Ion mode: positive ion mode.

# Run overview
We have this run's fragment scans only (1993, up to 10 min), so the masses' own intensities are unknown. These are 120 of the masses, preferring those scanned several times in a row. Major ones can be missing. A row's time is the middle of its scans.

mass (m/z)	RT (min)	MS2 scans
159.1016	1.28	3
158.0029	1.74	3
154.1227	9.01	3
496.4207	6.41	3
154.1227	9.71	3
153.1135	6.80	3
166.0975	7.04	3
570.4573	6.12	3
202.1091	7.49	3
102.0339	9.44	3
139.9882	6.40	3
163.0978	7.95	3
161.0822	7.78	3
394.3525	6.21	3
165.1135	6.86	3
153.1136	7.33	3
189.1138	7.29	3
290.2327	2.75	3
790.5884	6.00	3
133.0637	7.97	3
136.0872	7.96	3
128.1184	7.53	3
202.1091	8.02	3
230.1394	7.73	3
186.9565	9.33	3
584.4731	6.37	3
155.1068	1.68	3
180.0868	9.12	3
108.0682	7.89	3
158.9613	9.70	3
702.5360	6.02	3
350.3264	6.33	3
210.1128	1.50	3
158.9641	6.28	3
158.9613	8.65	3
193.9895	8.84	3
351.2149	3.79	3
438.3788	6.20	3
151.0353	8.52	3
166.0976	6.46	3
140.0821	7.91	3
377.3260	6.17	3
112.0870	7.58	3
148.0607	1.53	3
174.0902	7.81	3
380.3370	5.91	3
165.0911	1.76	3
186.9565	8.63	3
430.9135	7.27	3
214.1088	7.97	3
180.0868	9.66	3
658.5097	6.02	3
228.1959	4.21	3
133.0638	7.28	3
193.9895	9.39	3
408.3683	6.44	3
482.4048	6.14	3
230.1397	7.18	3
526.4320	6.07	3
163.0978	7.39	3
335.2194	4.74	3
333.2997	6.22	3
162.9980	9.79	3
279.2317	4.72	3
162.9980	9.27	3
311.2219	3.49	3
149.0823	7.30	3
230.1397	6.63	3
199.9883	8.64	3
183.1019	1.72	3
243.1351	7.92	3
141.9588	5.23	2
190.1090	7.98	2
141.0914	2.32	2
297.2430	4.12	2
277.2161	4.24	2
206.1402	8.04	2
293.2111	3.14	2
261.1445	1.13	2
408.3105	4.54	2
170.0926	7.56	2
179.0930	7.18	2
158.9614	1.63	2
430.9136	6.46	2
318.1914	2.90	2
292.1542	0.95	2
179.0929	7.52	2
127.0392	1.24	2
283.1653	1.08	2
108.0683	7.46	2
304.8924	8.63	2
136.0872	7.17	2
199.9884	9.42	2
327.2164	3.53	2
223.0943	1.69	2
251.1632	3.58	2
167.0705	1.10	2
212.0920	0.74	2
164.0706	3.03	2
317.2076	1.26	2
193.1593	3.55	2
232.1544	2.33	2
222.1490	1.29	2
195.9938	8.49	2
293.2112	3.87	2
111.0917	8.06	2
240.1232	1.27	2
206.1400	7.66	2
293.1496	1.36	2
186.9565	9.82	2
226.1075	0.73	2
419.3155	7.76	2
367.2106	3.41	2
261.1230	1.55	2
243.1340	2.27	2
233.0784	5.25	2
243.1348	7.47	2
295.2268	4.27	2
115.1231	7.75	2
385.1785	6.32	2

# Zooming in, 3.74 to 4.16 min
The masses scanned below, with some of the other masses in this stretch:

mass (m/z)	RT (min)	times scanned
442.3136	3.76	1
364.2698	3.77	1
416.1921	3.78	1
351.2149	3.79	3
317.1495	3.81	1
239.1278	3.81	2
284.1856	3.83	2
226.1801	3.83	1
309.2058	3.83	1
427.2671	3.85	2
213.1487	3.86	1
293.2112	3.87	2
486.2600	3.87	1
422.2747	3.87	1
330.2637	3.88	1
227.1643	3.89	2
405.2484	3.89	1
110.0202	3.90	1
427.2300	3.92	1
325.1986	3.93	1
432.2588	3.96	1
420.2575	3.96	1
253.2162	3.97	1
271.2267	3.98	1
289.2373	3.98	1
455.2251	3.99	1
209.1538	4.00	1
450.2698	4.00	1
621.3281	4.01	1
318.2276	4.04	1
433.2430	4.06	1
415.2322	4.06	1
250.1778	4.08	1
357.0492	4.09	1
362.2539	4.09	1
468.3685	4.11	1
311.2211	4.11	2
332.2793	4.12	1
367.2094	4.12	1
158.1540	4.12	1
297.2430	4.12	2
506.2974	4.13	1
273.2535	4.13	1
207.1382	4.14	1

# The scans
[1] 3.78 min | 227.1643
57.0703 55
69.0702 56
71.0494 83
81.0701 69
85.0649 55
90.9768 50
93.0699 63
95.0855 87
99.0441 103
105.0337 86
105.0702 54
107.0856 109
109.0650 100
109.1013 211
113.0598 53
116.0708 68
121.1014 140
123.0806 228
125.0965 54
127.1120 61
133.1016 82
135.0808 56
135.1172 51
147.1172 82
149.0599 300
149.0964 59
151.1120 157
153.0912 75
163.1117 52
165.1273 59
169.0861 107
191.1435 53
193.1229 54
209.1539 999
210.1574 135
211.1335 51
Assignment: C13H23O3+; most likely C13H22O3 as [M+H]+. No structure assigned. (p = 0.98).
Assigned peaks:
57.0703: C4H9+
69.0702: C5H9+
71.0494: C4H7O+
81.0701: C6H9+
85.0649: C5H9O+
93.0699: C7H9+
95.0855: C7H11+
99.0441: C5H7O2+
105.0337: C7H5O+
105.0702: C8H9+
107.0856: C8H11+
109.0650: C7H9O+
109.1013: C8H13+
113.0598: C6H9O2+
121.1014: C9H13+
123.0806: C8H11O+
125.0965: C8H13O+
127.1120: C8H15O+
133.1016: C10H13+
135.1172: C10H15+
147.1172: C11H15+
149.0964: C10H13O+
151.1120: C10H15O+
153.0912: C9H13O2+
163.1117: C11H15O+
165.1273: C11H17O+
169.0861: C9H13O3+
191.1435: C13H19O+
193.1229: C12H17O2+
209.1539: C13H21O2+
211.1335: C12H19O3+

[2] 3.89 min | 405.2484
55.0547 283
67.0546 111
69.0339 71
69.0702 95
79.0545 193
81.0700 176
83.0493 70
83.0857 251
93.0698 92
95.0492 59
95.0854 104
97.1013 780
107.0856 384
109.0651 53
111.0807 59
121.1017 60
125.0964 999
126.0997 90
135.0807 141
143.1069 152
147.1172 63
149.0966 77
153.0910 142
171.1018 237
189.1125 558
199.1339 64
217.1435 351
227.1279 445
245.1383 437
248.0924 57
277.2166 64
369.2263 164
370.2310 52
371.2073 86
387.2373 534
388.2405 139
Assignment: Tentative composition C20H37O8+.
Assigned peaks:
55.0547: C4H7+
67.0546: C5H7+
69.0339: C4H5O+
69.0702: C5H9+
79.0545: C6H7+
81.0700: C6H9+
83.0493: C5H7O+
83.0857: C6H11+
93.0698: C7H9+
95.0492: C6H7O+
95.0854: C7H11+
97.1013: C7H13+
107.0856: C8H11+
109.0651: C7H9O+
111.0807: C7H11O+
121.1017: C9H13+
125.0964: C8H13O+
135.0807: C9H11O+
143.1069: C8H15O2+
147.1172: C11H15+
149.0966: C10H13O+
153.0910: C9H13O2+
171.1018: C9H15O3+
189.1125: C9H17O4+
199.1339: C11H19O3+
217.1435: C11H21O4+
227.1279: C12H19O4+
245.1383: C12H21O5+
277.2166: C18H29O2+
369.2263: C20H33O6+
371.2073: C19H31O7+
387.2373: C20H35O7+

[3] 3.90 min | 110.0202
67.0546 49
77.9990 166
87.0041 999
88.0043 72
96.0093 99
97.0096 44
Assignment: Reads as inorganic or metal-containing ion. A better scan would help confirm this. (p = 0.89)

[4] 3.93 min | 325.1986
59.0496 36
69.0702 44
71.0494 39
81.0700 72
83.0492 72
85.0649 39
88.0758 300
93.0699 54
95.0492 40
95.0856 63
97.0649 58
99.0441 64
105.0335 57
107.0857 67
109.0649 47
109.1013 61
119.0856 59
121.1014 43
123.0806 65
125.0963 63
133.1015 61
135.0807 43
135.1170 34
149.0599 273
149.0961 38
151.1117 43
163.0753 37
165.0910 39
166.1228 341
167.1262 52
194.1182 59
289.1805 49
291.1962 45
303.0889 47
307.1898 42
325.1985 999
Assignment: C16H30NaO5+; most likely C16H30O5 as [M+Na]+. No structure assigned. This ion alone may not settle the call. (p = 0.89).
Assigned peaks:
59.0496: C3H7O+
69.0702: C5H9+
71.0494: C4H7O+
81.0700: C6H9+
83.0492: C5H7O+
85.0649: C5H9O+
93.0699: C7H9+
95.0492: C6H7O+
95.0856: C7H11+
97.0649: C6H9O+
99.0441: C5H7O2+
105.0335: C7H5O+
107.0857: C8H11+
109.0649: C7H9O+
109.1013: C8H13+
119.0856: C9H11+
121.1014: C9H13+
123.0806: C8H11O+
125.0963: C8H13O+
133.1015: C10H13+
135.0807: C9H11O+
135.1170: C10H15+
149.0599: C9H9O2+
149.0961: C10H13O+
151.1117: C10H15O+
163.0753: C10H11O2+
165.0910: C10H13O2+
325.1985: precursor

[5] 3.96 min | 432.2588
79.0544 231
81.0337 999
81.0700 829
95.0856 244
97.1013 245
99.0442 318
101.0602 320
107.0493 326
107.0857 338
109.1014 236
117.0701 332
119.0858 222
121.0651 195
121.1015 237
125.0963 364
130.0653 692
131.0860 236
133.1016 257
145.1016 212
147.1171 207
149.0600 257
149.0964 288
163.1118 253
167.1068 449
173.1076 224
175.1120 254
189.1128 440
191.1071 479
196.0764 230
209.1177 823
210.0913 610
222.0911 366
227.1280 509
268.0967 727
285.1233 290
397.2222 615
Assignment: Tentative composition C21H38NO8+. (p = 0.78).
Assigned peaks:
79.0544: C6H7+
81.0337: C5H5O+
81.0700: C6H9+
95.0856: C7H11+
97.1013: C7H13+
99.0442: C5H7O2+
101.0602: C5H9O2+
107.0493: C7H7O+
107.0857: C8H11+
109.1014: C8H13+
117.0701: C9H9+
119.0858: C9H11+
121.0651: C8H9O+
121.1015: C9H13+
125.0963: C8H13O+
131.0860: C10H11+
133.1016: C10H13+
145.1016: C11H13+
147.1171: C11H15+
149.0600: C9H9O2+
149.0964: C10H13O+
163.1118: C11H15O+
167.1068: C10H15O2+
175.1120: C12H15O+
189.1128: C9H17O4+
191.1071: C12H15O2+
196.0764: C13H10NO+
209.1177: C12H17O3+
210.0913: C14H12NO+
222.0911: C15H12NO+
227.1280: C12H19O4+
397.2222: C21H33O7+

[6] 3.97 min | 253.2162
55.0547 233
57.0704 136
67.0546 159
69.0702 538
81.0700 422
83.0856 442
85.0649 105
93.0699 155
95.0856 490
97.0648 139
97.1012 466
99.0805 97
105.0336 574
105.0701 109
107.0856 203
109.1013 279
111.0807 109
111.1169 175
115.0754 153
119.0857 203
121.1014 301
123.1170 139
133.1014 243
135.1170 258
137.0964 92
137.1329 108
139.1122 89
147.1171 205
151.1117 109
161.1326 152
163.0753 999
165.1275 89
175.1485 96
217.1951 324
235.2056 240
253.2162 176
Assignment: Ion formula C16H29O2+; adduct and structure open. (p = 0.99).
Assigned peaks:
55.0547: C4H7+
57.0704: C4H9+
67.0546: C5H7+
69.0702: C5H9+
81.0700: C6H9+
83.0856: C6H11+
85.0649: C5H9O+
93.0699: C7H9+
95.0856: C7H11+
97.0648: C6H9O+
97.1012: C7H13+
99.0805: C6H11O+
105.0701: C8H9+
107.0856: C8H11+
109.1013: C8H13+
111.0807: C7H11O+
111.1169: C8H15+
115.0754: C6H11O2+
119.0857: C9H11+
121.1014: C9H13+
123.1170: C9H15+
133.1014: C10H13+
135.1170: C10H15+
137.0964: C9H13O+
137.1329: C10H17+
139.1122: C9H15O+
151.1117: C10H15O+
165.1275: C11H17O+
175.1485: C13H19+
217.1951: C16H25+
235.2056: C16H27O+
253.2162: precursor

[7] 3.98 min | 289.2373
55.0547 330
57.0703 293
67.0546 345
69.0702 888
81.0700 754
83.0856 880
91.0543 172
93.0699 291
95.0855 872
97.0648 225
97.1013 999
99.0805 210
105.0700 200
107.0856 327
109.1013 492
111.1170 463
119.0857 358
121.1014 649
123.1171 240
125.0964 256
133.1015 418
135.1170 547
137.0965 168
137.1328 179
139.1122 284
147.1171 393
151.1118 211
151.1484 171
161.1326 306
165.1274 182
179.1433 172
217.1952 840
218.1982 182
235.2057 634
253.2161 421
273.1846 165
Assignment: C16H33O4+; most likely C16H32O4 as [M+H]+. No structure assigned. (p = 1.00). Class: Fatty Acyls.
Assigned peaks:
55.0547: C4H7+
57.0703: C4H9+
67.0546: C5H7+
69.0702: C5H9+
81.0700: C6H9+
83.0856: C6H11+
91.0543: C7H7+
93.0699: C7H9+
95.0855: C7H11+
97.0648: C6H9O+
97.1013: C7H13+
99.0805: C6H11O+
105.0700: C8H9+
107.0856: C8H11+
109.1013: C8H13+
111.1170: C8H15+
119.0857: C9H11+
121.1014: C9H13+
123.1171: C9H15+
125.0964: C8H13O+
133.1015: C10H13+
135.1170: C10H15+
137.0965: C9H13O+
137.1328: C10H17+
139.1122: C9H15O+
147.1171: C11H15+
151.1118: C10H15O+
151.1484: C11H19+
217.1952: C16H25+
235.2057: C16H27O+
253.2161: C16H29O2+
Possible structures for C16H32O4 [M+H]+ (probability):
10,16-dihydroxyhexadecanoic acid, O=C(O)CCCCCCCCC(O)CCCCCCO, p=13%
9,16-dihydroxy-palmitic acid, O=C(O)CCCCCCCC(O)CCCCCCCO, p=5%
11,16-dihydroxyhexadecanoic acid, O=C(O)CCCCCCCCCC(O)CCCCCO, p=3%
not listed, p=79%

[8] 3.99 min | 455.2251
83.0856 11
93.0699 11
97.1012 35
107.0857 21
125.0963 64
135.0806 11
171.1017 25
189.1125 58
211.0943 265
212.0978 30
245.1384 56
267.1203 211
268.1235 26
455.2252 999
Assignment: Tentative composition C21H36NaO9+.
Assigned peaks:
83.0856: C6H11+
93.0699: C7H9+
97.1012: C7H13+
107.0857: C8H11+
125.0963: C8H13O+
135.0806: C9H11O+
171.1017: C9H15O3+
189.1125: C9H17O4+
211.0943: C9H16NaO4+
245.1384: C12H21O5+
267.1203: C12H20NaO5+
455.2252: precursor

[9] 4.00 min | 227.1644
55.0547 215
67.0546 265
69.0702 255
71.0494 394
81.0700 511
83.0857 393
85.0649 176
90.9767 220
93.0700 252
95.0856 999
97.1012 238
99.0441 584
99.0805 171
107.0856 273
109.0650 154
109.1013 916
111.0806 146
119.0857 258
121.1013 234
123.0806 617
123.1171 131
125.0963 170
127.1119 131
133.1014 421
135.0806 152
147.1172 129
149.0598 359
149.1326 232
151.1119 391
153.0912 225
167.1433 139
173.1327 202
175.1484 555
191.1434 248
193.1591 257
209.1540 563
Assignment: C13H23O3+; most likely C13H22O3 as [M+H]+. No structure assigned. (p = 0.91).
Assigned peaks:
55.0547: C4H7+
67.0546: C5H7+
69.0702: C5H9+
71.0494: C4H7O+
81.0700: C6H9+
83.0857: C6H11+
85.0649: C5H9O+
93.0700: C7H9+
95.0856: C7H11+
97.1012: C7H13+
99.0441: C5H7O2+
99.0805: C6H11O+
107.0856: C8H11+
109.0650: C7H9O+
109.1013: C8H13+
111.0806: C7H11O+
119.0857: C9H11+
121.1013: C9H13+
123.0806: C8H11O+
123.1171: C9H15+
125.0963: C8H13O+
127.1119: C8H15O+
133.1014: C10H13+
147.1172: C11H15+
149.1326: C11H17+
151.1119: C10H15O+
153.0912: C9H13O2+
167.1433: C11H19O+
173.1327: C13H17+
191.1434: C13H19O+
209.1540: C13H21O2+
Possible structures for C13H22O3 [M+H]+ (probability):
6,6-dimethyl-2,5,10-undecanetrione, CC(=O)CCCC(C)(C)C(=O)CCC(C)=O, p=17%
not listed, p=83%

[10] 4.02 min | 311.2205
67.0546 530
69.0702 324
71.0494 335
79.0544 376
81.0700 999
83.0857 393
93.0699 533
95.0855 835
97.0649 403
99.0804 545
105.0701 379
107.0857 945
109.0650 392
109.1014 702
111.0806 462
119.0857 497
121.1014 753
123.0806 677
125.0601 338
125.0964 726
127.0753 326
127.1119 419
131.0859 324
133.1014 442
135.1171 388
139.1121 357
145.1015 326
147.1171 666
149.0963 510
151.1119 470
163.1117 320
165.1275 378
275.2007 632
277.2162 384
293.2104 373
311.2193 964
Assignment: Level 3: C18H32O5 | [M+H-H2O]+ | FA 18:2;O3 or isomer. The places of the oxygens and of any double bond are not determined. (fatty acid).
Assigned peaks:
67.0546: C5H7+
69.0702: C5H9+
79.0544: C6H7+
81.0700: C6H9+
83.0857: C6H11+
93.0699: C7H9+
95.0855: C7H11+
97.0649: C6H9O+
105.0701: C8H9+
107.0857: C8H11+
109.0650: C7H9O+
109.1014: C8H13+
111.0806: C7H11O+
119.0857: C9H11+
121.1014: C9H13+
123.0806: C8H11O+
125.0964: C8H13O+
131.0859: C10H11+
133.1014: C10H13+
135.1171: C10H15+
145.1015: C11H13+
147.1171: C11H15+
149.0963: C10H13O+
151.1119: C10H15O+
163.1117: C11H15O+
165.1275: C11H17O+
275.2007: C18H27O2+
293.2104: C18H29O3+
311.2193: precursor

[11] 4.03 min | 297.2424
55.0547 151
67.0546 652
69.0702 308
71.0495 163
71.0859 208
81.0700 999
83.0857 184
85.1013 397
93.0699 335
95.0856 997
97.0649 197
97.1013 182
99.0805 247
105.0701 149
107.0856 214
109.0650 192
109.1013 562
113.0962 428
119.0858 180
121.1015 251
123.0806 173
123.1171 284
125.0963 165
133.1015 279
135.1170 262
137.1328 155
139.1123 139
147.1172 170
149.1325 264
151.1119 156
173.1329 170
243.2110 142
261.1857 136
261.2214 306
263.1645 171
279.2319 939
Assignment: Ion formula C18H33O3+; adduct and structure open. (p = 1.00).
Assigned peaks:
55.0547: C4H7+
67.0546: C5H7+
69.0702: C5H9+
71.0495: C4H7O+
71.0859: C5H11+
81.0700: C6H9+
83.0857: C6H11+
85.1013: C6H13+
93.0699: C7H9+
95.0856: C7H11+
97.0649: C6H9O+
97.1013: C7H13+
99.0805: C6H11O+
105.0701: C8H9+
107.0856: C8H11+
109.0650: C7H9O+
109.1013: C8H13+
113.0962: C7H13O+
119.0858: C9H11+
121.1015: C9H13+
123.0806: C8H11O+
123.1171: C9H15+
125.0963: C8H13O+
133.1015: C10H13+
135.1170: C10H15+
137.1328: C10H17+
139.1123: C9H15O+
147.1172: C11H15+
149.1325: C11H17+
151.1119: C10H15O+
243.2110: C18H27+
261.2214: C18H29O+
279.2319: C18H31O2+

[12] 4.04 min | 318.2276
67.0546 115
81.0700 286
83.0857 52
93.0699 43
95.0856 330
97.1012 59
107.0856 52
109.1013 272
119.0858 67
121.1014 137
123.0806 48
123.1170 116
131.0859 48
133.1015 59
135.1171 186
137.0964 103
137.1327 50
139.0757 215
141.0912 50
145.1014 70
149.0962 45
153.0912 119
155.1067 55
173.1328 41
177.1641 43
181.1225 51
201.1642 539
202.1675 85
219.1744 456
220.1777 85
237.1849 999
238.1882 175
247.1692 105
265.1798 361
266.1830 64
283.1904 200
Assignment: C16H32NO5+; most likely C16H28O5 as [M+NH4]+. No structure assigned. (p = 0.99).
Assigned peaks:
67.0546: C5H7+
81.0700: C6H9+
83.0857: C6H11+
93.0699: C7H9+
95.0856: C7H11+
97.1012: C7H13+
107.0856: C8H11+
109.1013: C8H13+
119.0858: C9H11+
121.1014: C9H13+
123.0806: C8H11O+
123.1170: C9H15+
131.0859: C10H11+
133.1015: C10H13+
135.1171: C10H15+
137.0964: C9H13O+
137.1327: C10H17+
139.0757: C8H11O2+
141.0912: C8H13O2+
145.1014: C11H13+
149.0962: C10H13O+
153.0912: C9H13O2+
155.1067: C9H15O2+
173.1328: C13H17+
177.1641: C13H21+
201.1642: C15H21+
219.1744: C15H23O+
237.1849: C15H25O2+
247.1692: C16H23O2+
265.1798: C16H25O3+
283.1904: C16H27O4+

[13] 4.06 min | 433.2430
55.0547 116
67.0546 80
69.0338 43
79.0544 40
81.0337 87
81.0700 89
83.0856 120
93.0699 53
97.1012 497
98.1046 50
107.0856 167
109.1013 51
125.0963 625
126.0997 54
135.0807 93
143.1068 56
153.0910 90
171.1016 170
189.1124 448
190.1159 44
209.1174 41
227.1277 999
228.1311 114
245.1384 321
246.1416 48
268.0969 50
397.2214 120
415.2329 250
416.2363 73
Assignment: Tentative composition C21H37O9+.
Assigned peaks:
55.0547: C4H7+
67.0546: C5H7+
69.0338: C4H5O+
79.0544: C6H7+
81.0337: C5H5O+
81.0700: C6H9+
83.0856: C6H11+
93.0699: C7H9+
97.1012: C7H13+
107.0856: C8H11+
109.1013: C8H13+
125.0963: C8H13O+
135.0807: C9H11O+
143.1068: C8H15O2+
153.0910: C9H13O2+
171.1016: C9H15O3+
189.1124: C9H17O4+
209.1174: C12H17O3+
227.1277: C12H19O4+
245.1384: C12H21O5+
397.2214: C21H33O7+
415.2329: C21H35O8+

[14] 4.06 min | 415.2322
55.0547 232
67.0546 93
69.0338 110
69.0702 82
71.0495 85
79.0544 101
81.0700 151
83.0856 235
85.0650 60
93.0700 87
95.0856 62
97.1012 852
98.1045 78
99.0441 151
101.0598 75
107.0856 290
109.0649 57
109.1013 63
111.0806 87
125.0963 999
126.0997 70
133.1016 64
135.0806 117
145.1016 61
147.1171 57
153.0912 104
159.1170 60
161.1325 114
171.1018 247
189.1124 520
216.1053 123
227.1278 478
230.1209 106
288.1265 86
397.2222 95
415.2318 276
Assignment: Ion formula C21H35O8+; adduct and structure open. (p = 0.94).
Assigned peaks:
55.0547: C4H7+
67.0546: C5H7+
69.0338: C4H5O+
69.0702: C5H9+
71.0495: C4H7O+
79.0544: C6H7+
81.0700: C6H9+
83.0856: C6H11+
85.0650: C5H9O+
93.0700: C7H9+
95.0856: C7H11+
97.1012: C7H13+
99.0441: C5H7O2+
101.0598: C5H9O2+
107.0856: C8H11+
109.0649: C7H9O+
109.1013: C8H13+
111.0806: C7H11O+
125.0963: C8H13O+
133.1016: C10H13+
135.0806: C9H11O+
145.1016: C11H13+
147.1171: C11H15+
153.0912: C9H13O2+
159.1170: C12H15+
161.1325: C12H17+
171.1018: C9H15O3+
189.1124: C9H17O4+
227.1278: C12H19O4+
397.2222: C21H33O7+
415.2318: precursor

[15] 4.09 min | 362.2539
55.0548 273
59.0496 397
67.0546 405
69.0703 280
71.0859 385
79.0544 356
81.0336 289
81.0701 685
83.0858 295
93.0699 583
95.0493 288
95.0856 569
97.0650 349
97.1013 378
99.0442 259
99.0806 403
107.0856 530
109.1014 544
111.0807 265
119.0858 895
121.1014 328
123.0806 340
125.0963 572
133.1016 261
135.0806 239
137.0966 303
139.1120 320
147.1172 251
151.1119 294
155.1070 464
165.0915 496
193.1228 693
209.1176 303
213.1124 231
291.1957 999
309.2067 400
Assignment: C18H36NO6+; most likely C18H32O6 as [M+NH4]+. No structure assigned. (p = 0.98).
Assigned peaks:
55.0548: C4H7+
59.0496: C3H7O+
67.0546: C5H7+
69.0703: C5H9+
71.0859: C5H11+
79.0544: C6H7+
81.0336: C5H5O+
81.0701: C6H9+
83.0858: C6H11+
93.0699: C7H9+
95.0493: C6H7O+
95.0856: C7H11+
97.0650: C6H9O+
97.1013: C7H13+
99.0442: C5H7O2+
99.0806: C6H11O+
107.0856: C8H11+
109.1014: C8H13+
111.0807: C7H11O+
119.0858: C9H11+
121.1014: C9H13+
123.0806: C8H11O+
125.0963: C8H13O+
133.1016: C10H13+
135.0806: C9H11O+
137.0966: C9H13O+
139.1120: C9H15O+
147.1172: C11H15+
151.1119: C10H15O+
155.1070: C9H15O2+
165.0915: C10H13O2+
193.1228: C12H17O2+
291.1957: C18H27O3+
309.2067: C18H29O4+

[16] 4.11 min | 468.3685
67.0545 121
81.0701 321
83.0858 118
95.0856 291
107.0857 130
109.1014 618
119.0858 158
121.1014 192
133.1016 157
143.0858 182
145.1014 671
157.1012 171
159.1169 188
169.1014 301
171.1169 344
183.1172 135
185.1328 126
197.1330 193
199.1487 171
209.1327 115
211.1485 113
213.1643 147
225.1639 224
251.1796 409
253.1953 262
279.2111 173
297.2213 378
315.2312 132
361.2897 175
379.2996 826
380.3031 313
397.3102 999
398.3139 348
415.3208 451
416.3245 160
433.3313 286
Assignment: C27H50NO5+; most likely C27H46O5 as [M+NH4]+. No structure assigned. (p = 0.95). Class: Steroids and steroid derivatives.
Assigned peaks:
67.0545: C5H7+
81.0701: C6H9+
83.0858: C6H11+
95.0856: C7H11+
107.0857: C8H11+
109.1014: C8H13+
119.0858: C9H11+
121.1014: C9H13+
133.1016: C10H13+
143.0858: C11H11+
145.1014: C11H13+
157.1012: C12H13+
159.1169: C12H15+
169.1014: C13H13+
171.1169: C13H15+
183.1172: C14H15+
185.1328: C14H17+
197.1330: C15H17+
199.1487: C15H19+
209.1327: C16H17+
211.1485: C16H19+
213.1643: C16H21+
225.1639: C17H21+
251.1796: C19H23+
253.1953: C19H25+
379.2996: C27H39O+
397.3102: C27H41O2+
415.3208: C27H43O3+
433.3313: C27H45O4+

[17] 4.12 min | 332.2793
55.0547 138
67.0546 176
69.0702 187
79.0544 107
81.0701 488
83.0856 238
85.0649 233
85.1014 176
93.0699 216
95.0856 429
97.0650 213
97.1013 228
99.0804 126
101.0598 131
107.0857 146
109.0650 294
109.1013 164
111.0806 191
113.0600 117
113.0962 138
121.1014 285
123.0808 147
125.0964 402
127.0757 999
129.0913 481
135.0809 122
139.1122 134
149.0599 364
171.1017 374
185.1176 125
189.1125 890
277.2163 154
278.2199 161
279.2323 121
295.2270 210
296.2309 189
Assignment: Ion formula C18H38NO4+; adduct and structure open. (p = 0.96).
Assigned peaks:
55.0547: C4H7+
67.0546: C5H7+
69.0702: C5H9+
79.0544: C6H7+
81.0701: C6H9+
83.0856: C6H11+
85.0649: C5H9O+
85.1014: C6H13+
93.0699: C7H9+
95.0856: C7H11+
97.0650: C6H9O+
97.1013: C7H13+
99.0804: C6H11O+
101.0598: C5H9O2+
107.0857: C8H11+
109.0650: C7H9O+
109.1013: C8H13+
111.0806: C7H11O+
113.0600: C6H9O2+
113.0962: C7H13O+
121.1014: C9H13+
123.0808: C8H11O+
125.0964: C8H13O+
127.0757: C7H11O2+
129.0913: C7H13O2+
135.0809: C9H11O+
139.1122: C9H15O+
171.1017: C9H15O3+
189.1125: C9H17O4+
279.2323: C18H31O2+

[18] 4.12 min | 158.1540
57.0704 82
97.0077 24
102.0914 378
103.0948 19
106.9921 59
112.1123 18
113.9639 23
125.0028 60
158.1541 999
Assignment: Ion formula C9H20NO+; adduct and structure open. (p = 1.00).
Assigned peaks:
57.0704: C4H9+
102.0914: C5H12NO+
112.1123: C7H14N+
158.1541: precursor

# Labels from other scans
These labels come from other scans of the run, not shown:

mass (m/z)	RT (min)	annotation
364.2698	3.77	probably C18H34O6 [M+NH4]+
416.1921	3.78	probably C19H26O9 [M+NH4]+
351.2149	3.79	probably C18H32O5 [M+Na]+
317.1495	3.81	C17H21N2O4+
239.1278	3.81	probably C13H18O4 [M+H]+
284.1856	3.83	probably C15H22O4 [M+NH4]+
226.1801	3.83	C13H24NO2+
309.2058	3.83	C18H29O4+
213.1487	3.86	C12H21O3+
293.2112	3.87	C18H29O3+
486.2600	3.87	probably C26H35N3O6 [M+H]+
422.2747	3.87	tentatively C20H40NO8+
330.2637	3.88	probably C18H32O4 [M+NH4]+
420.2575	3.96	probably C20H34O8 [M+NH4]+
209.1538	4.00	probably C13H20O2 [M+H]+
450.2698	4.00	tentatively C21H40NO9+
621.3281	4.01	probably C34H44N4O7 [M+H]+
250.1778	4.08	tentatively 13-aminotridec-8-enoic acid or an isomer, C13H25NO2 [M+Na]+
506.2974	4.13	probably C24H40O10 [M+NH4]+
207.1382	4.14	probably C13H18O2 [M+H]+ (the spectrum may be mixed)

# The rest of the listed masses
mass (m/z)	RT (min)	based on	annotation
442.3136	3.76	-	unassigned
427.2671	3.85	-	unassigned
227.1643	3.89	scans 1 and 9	probably C13H22O3 [M+H]+
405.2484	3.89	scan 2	tentatively C20H37O8+
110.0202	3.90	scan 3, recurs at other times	probably an inorganic or metal-containing ion (perhaps background, or a peak's tail)
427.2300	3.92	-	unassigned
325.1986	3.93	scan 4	probably C16H30O5 [M+Na]+
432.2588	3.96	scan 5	tentatively C21H38NO8+
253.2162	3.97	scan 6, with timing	probably [M+H-2H2O]+ of the molecule that gives 289.2373 (C16H32O4)
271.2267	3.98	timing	probably [M+H-H2O]+ of the molecule that gives 289.2373 (C16H32O4)
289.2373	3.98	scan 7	probably C16H32O4 [M+H]+
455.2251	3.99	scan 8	tentatively C21H36NaO9+
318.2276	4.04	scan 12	probably C16H28O5 [M+NH4]+
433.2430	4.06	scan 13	tentatively C21H37O9+
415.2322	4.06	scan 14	C21H35O8+
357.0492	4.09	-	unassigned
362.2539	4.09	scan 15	probably C18H32O6 [M+NH4]+
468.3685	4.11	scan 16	probably C27H46O5 [M+NH4]+
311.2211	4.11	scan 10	tentatively FA 18:2;O3 or an isomer, C18H32O5 [M+H-H2O]+
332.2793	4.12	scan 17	C18H38NO4+
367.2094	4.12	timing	probably [M+Na]+ of the molecule that gives 362.2539 (C18H32O6)
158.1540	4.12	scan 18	C9H20NO+
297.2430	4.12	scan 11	C18H33O3+
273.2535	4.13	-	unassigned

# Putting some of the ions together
- At 3.98 min, 3 masses probably come from one molecule, C16H32O4: 289.2373 [M+H]+, 271.2267 [M+H-H2O]+ and 253.2162 [M+H-2H2O]+.
- At 4.09 min, 2 masses probably come from one molecule, C18H32O6: 362.2539 [M+NH4]+ and 367.2094 [M+Na]+.